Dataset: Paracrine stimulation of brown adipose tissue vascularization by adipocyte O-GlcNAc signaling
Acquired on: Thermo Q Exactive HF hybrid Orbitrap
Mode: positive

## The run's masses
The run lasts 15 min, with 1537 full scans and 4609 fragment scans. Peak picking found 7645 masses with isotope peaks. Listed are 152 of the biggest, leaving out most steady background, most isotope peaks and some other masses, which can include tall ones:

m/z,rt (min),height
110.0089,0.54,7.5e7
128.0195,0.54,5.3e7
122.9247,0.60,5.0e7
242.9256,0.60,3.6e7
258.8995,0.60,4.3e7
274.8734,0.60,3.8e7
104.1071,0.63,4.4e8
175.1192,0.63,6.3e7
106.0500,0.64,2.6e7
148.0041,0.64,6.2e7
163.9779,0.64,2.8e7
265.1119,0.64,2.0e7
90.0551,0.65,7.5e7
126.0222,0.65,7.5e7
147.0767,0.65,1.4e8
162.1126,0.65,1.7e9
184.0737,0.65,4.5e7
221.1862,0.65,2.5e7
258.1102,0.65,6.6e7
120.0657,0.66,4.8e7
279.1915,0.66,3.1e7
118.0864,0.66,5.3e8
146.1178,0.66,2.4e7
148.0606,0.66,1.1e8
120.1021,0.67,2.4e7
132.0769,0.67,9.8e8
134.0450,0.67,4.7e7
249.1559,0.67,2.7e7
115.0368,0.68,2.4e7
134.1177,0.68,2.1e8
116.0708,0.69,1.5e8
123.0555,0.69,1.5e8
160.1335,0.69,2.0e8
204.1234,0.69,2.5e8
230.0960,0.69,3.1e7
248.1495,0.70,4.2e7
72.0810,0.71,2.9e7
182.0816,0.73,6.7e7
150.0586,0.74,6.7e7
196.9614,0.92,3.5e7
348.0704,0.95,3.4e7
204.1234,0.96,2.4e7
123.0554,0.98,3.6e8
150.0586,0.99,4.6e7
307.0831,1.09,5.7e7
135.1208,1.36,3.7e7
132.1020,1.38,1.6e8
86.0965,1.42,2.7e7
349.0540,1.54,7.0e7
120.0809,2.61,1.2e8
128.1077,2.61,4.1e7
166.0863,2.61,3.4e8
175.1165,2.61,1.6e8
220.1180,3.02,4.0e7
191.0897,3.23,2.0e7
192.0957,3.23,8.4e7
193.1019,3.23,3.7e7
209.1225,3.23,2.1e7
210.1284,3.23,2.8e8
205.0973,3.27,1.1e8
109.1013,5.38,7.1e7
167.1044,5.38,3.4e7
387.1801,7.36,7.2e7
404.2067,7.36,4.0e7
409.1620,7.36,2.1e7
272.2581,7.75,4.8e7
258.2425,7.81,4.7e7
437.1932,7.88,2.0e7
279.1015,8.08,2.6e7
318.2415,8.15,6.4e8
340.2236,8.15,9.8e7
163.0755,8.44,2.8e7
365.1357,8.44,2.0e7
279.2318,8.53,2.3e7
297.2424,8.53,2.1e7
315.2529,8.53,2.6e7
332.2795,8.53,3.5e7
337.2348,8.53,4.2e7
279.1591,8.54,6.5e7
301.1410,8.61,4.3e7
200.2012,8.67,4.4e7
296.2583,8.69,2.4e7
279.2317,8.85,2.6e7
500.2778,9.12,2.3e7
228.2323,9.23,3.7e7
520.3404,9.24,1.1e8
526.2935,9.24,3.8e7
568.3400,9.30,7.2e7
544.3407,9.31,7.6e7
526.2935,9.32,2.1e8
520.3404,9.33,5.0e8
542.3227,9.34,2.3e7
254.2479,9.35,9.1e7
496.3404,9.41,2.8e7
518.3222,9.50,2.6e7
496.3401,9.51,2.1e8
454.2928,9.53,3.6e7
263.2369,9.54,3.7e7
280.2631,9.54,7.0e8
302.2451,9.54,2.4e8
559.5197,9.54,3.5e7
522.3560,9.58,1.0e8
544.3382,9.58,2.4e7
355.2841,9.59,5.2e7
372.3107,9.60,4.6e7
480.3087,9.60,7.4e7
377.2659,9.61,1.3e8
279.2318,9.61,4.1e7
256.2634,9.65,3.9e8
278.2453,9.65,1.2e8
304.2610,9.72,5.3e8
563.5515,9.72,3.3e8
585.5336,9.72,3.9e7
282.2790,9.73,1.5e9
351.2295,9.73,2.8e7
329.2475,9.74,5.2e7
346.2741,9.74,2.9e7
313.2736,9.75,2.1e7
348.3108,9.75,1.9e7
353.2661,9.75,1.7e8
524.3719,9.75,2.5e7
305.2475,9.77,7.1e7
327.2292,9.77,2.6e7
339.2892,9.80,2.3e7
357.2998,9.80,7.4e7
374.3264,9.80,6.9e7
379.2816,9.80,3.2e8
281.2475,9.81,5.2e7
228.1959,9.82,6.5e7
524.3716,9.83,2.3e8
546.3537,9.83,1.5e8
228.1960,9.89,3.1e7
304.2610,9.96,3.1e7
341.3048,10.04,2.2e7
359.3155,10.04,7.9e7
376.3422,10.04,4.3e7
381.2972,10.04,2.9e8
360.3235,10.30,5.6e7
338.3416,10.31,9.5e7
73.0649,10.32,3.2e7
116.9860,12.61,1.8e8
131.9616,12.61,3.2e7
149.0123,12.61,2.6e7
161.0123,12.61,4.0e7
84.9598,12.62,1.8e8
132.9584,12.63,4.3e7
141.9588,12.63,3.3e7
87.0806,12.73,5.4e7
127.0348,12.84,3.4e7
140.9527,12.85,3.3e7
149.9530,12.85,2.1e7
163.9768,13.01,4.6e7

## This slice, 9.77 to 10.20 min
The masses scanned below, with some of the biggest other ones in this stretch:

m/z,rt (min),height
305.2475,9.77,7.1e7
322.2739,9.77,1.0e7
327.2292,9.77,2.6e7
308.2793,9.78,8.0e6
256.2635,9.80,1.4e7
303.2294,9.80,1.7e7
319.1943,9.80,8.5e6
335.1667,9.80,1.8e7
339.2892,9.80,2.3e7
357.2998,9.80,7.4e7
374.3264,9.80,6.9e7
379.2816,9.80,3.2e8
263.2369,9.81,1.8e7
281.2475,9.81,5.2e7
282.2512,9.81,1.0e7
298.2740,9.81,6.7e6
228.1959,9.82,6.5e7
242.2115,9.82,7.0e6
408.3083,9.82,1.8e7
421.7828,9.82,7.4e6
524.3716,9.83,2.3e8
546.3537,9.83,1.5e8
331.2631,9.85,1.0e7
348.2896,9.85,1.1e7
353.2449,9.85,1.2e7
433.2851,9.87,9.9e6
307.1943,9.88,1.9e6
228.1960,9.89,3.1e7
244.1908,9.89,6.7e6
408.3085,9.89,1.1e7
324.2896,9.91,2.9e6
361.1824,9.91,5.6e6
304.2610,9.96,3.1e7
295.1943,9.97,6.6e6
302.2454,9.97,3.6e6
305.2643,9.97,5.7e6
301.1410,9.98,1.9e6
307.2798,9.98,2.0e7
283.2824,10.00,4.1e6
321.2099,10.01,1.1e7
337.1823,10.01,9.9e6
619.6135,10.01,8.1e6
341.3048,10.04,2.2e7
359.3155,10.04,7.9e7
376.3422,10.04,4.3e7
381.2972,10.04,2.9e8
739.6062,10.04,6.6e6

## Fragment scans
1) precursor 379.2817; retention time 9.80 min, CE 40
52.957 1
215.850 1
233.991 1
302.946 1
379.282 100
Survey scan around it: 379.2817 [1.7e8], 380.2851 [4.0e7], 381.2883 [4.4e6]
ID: Composition C21H40NaO4+; not identified further. Another ion of the same compound would help confirm this.

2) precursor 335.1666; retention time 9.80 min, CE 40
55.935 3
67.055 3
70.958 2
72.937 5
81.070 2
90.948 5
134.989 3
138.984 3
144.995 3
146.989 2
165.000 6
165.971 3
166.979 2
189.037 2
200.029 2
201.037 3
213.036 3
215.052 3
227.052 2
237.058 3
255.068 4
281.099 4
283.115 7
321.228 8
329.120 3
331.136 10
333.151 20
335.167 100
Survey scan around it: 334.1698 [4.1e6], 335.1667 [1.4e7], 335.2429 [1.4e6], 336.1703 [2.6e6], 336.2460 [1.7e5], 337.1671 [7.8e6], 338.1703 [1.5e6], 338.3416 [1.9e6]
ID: No confident match or formula.

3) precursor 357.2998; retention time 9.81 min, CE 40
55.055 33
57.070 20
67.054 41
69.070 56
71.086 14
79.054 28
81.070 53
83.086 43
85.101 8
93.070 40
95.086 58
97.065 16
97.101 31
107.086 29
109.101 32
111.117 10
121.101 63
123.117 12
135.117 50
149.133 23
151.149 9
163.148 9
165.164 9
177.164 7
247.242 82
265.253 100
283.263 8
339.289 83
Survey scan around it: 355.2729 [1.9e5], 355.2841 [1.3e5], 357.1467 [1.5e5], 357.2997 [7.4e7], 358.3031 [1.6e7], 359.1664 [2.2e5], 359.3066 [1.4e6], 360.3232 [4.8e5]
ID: Comes out with scan 1, and the two masses fit one molecule, C21H40O4, as [M+Na]+ there and [M+H]+ here. Peaks explained: 339.289 C21H39O3+, 265.253 C18H33O+, 247.242 C18H31+. [M+H]+ of MG 18:1, C21H40O4; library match, given at the level the spectrum supports. Belongs to monoacylglycerol.

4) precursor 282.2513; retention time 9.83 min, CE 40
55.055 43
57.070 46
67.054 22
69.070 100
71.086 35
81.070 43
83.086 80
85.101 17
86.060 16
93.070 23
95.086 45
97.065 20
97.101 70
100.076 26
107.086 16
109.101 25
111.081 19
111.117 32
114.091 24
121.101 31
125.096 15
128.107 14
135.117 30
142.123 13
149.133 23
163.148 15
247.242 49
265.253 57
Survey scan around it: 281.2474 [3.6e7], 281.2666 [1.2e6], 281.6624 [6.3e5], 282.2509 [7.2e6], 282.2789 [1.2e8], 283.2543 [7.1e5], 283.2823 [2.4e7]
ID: Composition C18H33O2+; not identified further. Class: Fatty Acyls. What was isolated is the M+1 isotope of that ion. The spectrum may be mixed.

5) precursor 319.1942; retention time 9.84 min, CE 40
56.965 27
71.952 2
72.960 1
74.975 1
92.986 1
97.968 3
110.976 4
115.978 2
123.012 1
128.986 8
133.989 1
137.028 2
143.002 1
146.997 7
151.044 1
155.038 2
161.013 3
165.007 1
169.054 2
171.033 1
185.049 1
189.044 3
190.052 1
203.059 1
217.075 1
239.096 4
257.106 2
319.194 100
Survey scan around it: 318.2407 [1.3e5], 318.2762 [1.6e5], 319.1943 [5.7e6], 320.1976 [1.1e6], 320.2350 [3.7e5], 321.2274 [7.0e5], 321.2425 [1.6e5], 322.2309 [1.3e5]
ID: Reads as calcium adduct ion (CaC18H31O2+).

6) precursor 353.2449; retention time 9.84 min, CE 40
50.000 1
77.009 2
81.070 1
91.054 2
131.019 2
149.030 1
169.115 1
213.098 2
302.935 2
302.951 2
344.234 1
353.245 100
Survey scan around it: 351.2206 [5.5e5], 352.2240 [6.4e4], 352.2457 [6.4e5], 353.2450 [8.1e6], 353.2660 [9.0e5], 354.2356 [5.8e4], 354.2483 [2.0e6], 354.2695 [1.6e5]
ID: Tentative composition C22H34NaO2+. Another ion of the same compound would help confirm this.

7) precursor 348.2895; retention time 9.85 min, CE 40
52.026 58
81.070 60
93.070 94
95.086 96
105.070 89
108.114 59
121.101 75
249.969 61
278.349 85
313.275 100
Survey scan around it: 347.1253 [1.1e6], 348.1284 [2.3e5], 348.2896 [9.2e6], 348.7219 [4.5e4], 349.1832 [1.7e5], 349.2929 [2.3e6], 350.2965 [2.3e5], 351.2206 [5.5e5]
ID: Elutes with scan 6, and together they fit one molecule, C22H34O2, as [M+Na]+ there and [M+NH4]+ here. The ion is then C22H38NO2+.

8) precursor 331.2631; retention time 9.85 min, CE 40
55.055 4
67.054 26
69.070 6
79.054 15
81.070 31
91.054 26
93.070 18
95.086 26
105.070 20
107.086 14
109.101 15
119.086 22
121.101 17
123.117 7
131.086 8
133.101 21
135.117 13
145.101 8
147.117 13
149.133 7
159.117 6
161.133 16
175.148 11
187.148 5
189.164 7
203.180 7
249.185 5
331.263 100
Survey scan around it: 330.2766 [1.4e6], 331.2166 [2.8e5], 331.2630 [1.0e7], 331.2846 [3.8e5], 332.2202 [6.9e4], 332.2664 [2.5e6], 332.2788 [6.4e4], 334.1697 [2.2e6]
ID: Appears at about the same time as scan 6, and the two masses fit one molecule, C22H34O2, as [M+Na]+ there and [M+H]+ here. From this scan alone: Assigned product ions: 91.054 C7H7+, 81.070 C6H9+, 67.054 C5H7+. Tentatively the lipid FA 22:4;O (C22H36O3, [M+H-H2O]+).

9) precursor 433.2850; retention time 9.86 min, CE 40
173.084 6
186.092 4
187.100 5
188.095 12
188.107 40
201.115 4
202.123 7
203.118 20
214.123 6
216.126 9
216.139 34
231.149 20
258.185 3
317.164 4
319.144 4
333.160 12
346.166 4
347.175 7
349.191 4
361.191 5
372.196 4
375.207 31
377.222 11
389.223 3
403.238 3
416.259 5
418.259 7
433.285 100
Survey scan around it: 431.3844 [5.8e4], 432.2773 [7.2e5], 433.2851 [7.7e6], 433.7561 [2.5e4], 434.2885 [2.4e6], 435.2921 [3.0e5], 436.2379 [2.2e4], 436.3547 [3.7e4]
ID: Mass differences fit NH3 to 416.259, C4H8 to 377.222. Peaks explained: 375.207 C24H27N2O2+, 216.139 C14H18NO+, 188.107 C12H14NO+. [M+H]+ of C28H36N2O2, probably CCOc1ccc2c(c1)C(C)=CC(C)(C)N2c1cc(OCC)cc2c1NC(C)(C)C=C2C. Class: Quinolines and derivatives.
Chance of each structure for C28H36N2O2 [M+H]+: CCOc1ccc2c(c1)C(C)=CC(C)(C)N2c1cc(OCC)cc2c1NC(C)(C)C=C2C: 79%; not listed: 21%

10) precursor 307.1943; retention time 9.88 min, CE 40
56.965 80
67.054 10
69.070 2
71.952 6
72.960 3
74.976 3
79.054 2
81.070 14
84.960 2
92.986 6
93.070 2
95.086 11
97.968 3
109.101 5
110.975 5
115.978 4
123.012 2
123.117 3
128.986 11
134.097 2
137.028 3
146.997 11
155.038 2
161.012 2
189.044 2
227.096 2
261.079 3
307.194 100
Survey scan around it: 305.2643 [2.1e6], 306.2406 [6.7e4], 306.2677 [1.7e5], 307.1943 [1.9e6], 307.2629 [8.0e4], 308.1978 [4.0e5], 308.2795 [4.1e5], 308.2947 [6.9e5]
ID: No annotation.

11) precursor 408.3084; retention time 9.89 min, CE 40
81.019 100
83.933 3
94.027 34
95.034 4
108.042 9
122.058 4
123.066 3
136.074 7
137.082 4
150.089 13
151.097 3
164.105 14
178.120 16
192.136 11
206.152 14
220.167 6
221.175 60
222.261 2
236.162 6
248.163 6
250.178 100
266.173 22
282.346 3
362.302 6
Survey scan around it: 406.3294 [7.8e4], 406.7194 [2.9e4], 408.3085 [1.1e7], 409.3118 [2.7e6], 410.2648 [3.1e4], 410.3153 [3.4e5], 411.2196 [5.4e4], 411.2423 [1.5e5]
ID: Tentative formulas, best first: C22H43NNaO4+, score 0.45.

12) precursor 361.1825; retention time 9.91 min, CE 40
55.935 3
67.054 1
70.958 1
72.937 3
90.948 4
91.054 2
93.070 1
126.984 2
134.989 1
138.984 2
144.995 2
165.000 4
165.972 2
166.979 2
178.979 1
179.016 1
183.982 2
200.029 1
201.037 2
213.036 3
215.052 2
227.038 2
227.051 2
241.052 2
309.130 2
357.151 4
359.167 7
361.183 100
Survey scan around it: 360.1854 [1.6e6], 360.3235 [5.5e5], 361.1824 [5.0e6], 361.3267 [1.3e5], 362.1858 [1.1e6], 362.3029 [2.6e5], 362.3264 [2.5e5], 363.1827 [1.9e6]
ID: Not annotated.

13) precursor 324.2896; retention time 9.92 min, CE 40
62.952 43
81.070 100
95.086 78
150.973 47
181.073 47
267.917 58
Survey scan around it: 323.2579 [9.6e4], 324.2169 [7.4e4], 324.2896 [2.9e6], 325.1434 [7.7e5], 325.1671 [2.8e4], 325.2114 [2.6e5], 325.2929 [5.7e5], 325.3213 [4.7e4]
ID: Peaks explained: 95.086 C7H11+, 81.070 C6H9+. Composition C20H38NO2+; not identified further.

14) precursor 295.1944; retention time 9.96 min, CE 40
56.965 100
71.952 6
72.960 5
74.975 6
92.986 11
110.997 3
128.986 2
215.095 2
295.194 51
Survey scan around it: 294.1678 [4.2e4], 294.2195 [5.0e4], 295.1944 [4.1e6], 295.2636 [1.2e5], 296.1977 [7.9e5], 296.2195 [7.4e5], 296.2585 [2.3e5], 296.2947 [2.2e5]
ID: Reads as calcium adduct ion (CaC16H31O2+).

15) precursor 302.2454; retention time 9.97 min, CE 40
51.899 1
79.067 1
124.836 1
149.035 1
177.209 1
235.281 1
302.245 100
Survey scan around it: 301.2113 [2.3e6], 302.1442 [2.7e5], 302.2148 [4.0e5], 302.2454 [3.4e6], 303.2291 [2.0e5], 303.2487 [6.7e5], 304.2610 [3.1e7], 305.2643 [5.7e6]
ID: Composition C18H33NNaO+; not identified further. Another ion of the same compound would help confirm this.

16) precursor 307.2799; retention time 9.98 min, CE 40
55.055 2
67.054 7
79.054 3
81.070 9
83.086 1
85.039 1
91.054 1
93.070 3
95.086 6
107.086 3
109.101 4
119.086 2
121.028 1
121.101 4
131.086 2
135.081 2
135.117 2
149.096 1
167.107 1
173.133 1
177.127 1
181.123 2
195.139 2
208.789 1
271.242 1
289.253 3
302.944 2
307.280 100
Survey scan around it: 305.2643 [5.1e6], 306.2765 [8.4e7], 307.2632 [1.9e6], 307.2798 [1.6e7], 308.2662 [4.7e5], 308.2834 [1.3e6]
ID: No confident match or formula.

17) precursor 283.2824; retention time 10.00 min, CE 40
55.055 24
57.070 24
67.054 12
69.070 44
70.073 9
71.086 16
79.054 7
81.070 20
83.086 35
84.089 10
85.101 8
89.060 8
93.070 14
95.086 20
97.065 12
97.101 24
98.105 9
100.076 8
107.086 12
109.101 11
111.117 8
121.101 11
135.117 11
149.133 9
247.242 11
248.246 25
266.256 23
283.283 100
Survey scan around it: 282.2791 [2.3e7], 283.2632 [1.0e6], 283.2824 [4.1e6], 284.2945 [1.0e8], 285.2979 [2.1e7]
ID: Mass differences fit NH3 to 266.256, H2O + NH3 to 248.246.

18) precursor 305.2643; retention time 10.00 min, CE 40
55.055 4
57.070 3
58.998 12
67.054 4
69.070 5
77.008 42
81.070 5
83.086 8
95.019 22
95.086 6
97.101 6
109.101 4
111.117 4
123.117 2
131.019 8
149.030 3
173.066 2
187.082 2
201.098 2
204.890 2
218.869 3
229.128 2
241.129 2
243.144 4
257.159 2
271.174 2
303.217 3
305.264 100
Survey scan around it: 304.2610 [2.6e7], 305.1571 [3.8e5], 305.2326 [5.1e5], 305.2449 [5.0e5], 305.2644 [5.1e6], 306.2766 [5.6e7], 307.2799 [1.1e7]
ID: Not annotated.

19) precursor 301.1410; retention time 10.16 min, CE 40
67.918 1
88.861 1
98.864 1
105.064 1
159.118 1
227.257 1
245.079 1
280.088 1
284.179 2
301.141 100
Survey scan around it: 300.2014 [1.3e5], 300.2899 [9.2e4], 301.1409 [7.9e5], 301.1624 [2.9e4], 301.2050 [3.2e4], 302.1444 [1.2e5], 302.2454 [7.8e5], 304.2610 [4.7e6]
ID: Mass differences fit C4H8 to 245.079. Fragment formulas: 245.079 C12H14NaO4+, 159.118 C12H15+. Tentative composition C16H22NaO4+.

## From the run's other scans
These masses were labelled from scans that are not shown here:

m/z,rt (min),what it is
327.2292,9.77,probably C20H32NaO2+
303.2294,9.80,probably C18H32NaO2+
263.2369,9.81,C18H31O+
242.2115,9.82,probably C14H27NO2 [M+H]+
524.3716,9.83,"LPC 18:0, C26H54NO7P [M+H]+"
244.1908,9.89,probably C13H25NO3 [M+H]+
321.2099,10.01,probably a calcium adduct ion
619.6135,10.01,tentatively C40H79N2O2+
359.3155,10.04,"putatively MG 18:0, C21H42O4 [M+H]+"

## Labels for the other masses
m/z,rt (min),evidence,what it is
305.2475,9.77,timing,probably [M+H]+ of the molecule that gives 327.2292 (C20H32O2)
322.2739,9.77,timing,probably [M+NH4]+ of the molecule that gives 327.2292 (C20H32O2)
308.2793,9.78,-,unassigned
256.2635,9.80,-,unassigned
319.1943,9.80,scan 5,probably a calcium adduct ion
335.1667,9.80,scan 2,unassigned
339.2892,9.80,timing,probably [M+H-H2O]+ of the molecule that gives 357.2998 (putatively MG 18:1)
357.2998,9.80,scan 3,"putatively MG 18:1, C21H40O4 [M+H]+"
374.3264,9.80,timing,probably [M+NH4]+ of the molecule that gives 357.2998 (putatively MG 18:1)
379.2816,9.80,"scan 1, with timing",probably [M+Na]+ of the molecule that gives 357.2998 (putatively MG 18:1)
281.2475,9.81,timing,probably [M+H]+ of the molecule that gives 303.2294 (C18H32O2)
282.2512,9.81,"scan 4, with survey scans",probably an isotope peak of 281.2475
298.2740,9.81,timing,probably [M+NH4]+ of the molecule that gives 303.2294 (C18H32O2)
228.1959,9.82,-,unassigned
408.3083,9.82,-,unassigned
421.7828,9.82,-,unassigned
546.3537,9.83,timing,probably [M+Na]+ of the molecule that gives 524.3716 (LPC 18:0)
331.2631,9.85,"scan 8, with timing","tentatively FA 22:4;O, C22H36O3 [M+H-H2O]+, though it may just be [M+H]+ of the molecule that gives 353.2449 (tentatively C22H34O2)"
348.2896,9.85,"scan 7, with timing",probably [M+NH4]+ of the molecule that gives 353.2449 (tentatively C22H34O2)
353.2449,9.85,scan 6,"tentatively C22H34NaO2+, which with 348.2896 fits [M+Na]+ of C22H34O2"
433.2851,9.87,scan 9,"likely CCOc1ccc2c(c1)C(C)=CC(C)(C)N2c1cc(OCC)cc2c1NC(C)(C)C=C2C, C28H36N2O2 [M+H]+, usually a lab contaminant"
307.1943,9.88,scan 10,unassigned
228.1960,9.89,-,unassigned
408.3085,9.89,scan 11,unassigned
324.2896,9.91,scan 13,probably C20H38NO2+
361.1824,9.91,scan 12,unassigned
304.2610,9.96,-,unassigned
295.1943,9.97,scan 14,probably a calcium adduct ion
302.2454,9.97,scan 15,probably C18H33NNaO+
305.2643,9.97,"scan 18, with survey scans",probably an isotope peak of 304.2610
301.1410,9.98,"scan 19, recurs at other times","tentatively C16H22NaO4+ (perhaps background, or a peak's tail)"
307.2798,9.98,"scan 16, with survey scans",probably an isotope peak of 306.2765
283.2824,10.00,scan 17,unassigned
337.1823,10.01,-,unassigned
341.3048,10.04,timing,probably [M+H-H2O]+ of the molecule that gives 359.3155 (putatively MG 18:0)
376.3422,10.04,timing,probably [M+NH4]+ of the molecule that gives 359.3155 (putatively MG 18:0)
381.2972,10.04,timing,probably [M+Na]+ of the molecule that gives 359.3155 (putatively MG 18:0)
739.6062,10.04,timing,probably [2M+Na]+ of the molecule that gives 359.3155 (putatively MG 18:0)

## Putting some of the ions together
- At 9.77 min, 3 masses probably come from one molecule, C20H32O2: 327.2292 [M+Na]+, 305.2475 [M+H]+ and 322.2739 [M+NH4]+.
- At 9.80 min, 4 masses probably come from one molecule, putatively MG 18:1 (C21H40O4): 357.2998 [M+H]+, 379.2816 [M+Na]+, 374.3264 [M+NH4]+ and 339.2892 [M+H-H2O]+.
- At 9.80 min, 3 masses probably come from one molecule, C18H32O2: 303.2294 [M+Na]+, 281.2475 [M+H]+ and 298.2740 [M+NH4]+.
- At 9.83 min, 2 masses probably come from one molecule, LPC 18:0 (C26H54NO7P): 524.3716 [M+H]+ and 546.3537 [M+Na]+.
- At 9.85 min, 2 masses probably come from one molecule, C22H34O2: 353.2449 [M+Na]+ and 348.2896 [M+NH4]+.
- At 10.04 min, 5 masses probably come from one molecule, putatively MG 18:0 (C21H42O4): 359.3155 [M+H]+, 381.2972 [M+Na]+, 376.3422 [M+NH4]+, 341.3048 [M+H-H2O]+ and 739.6062 [2M+Na]+.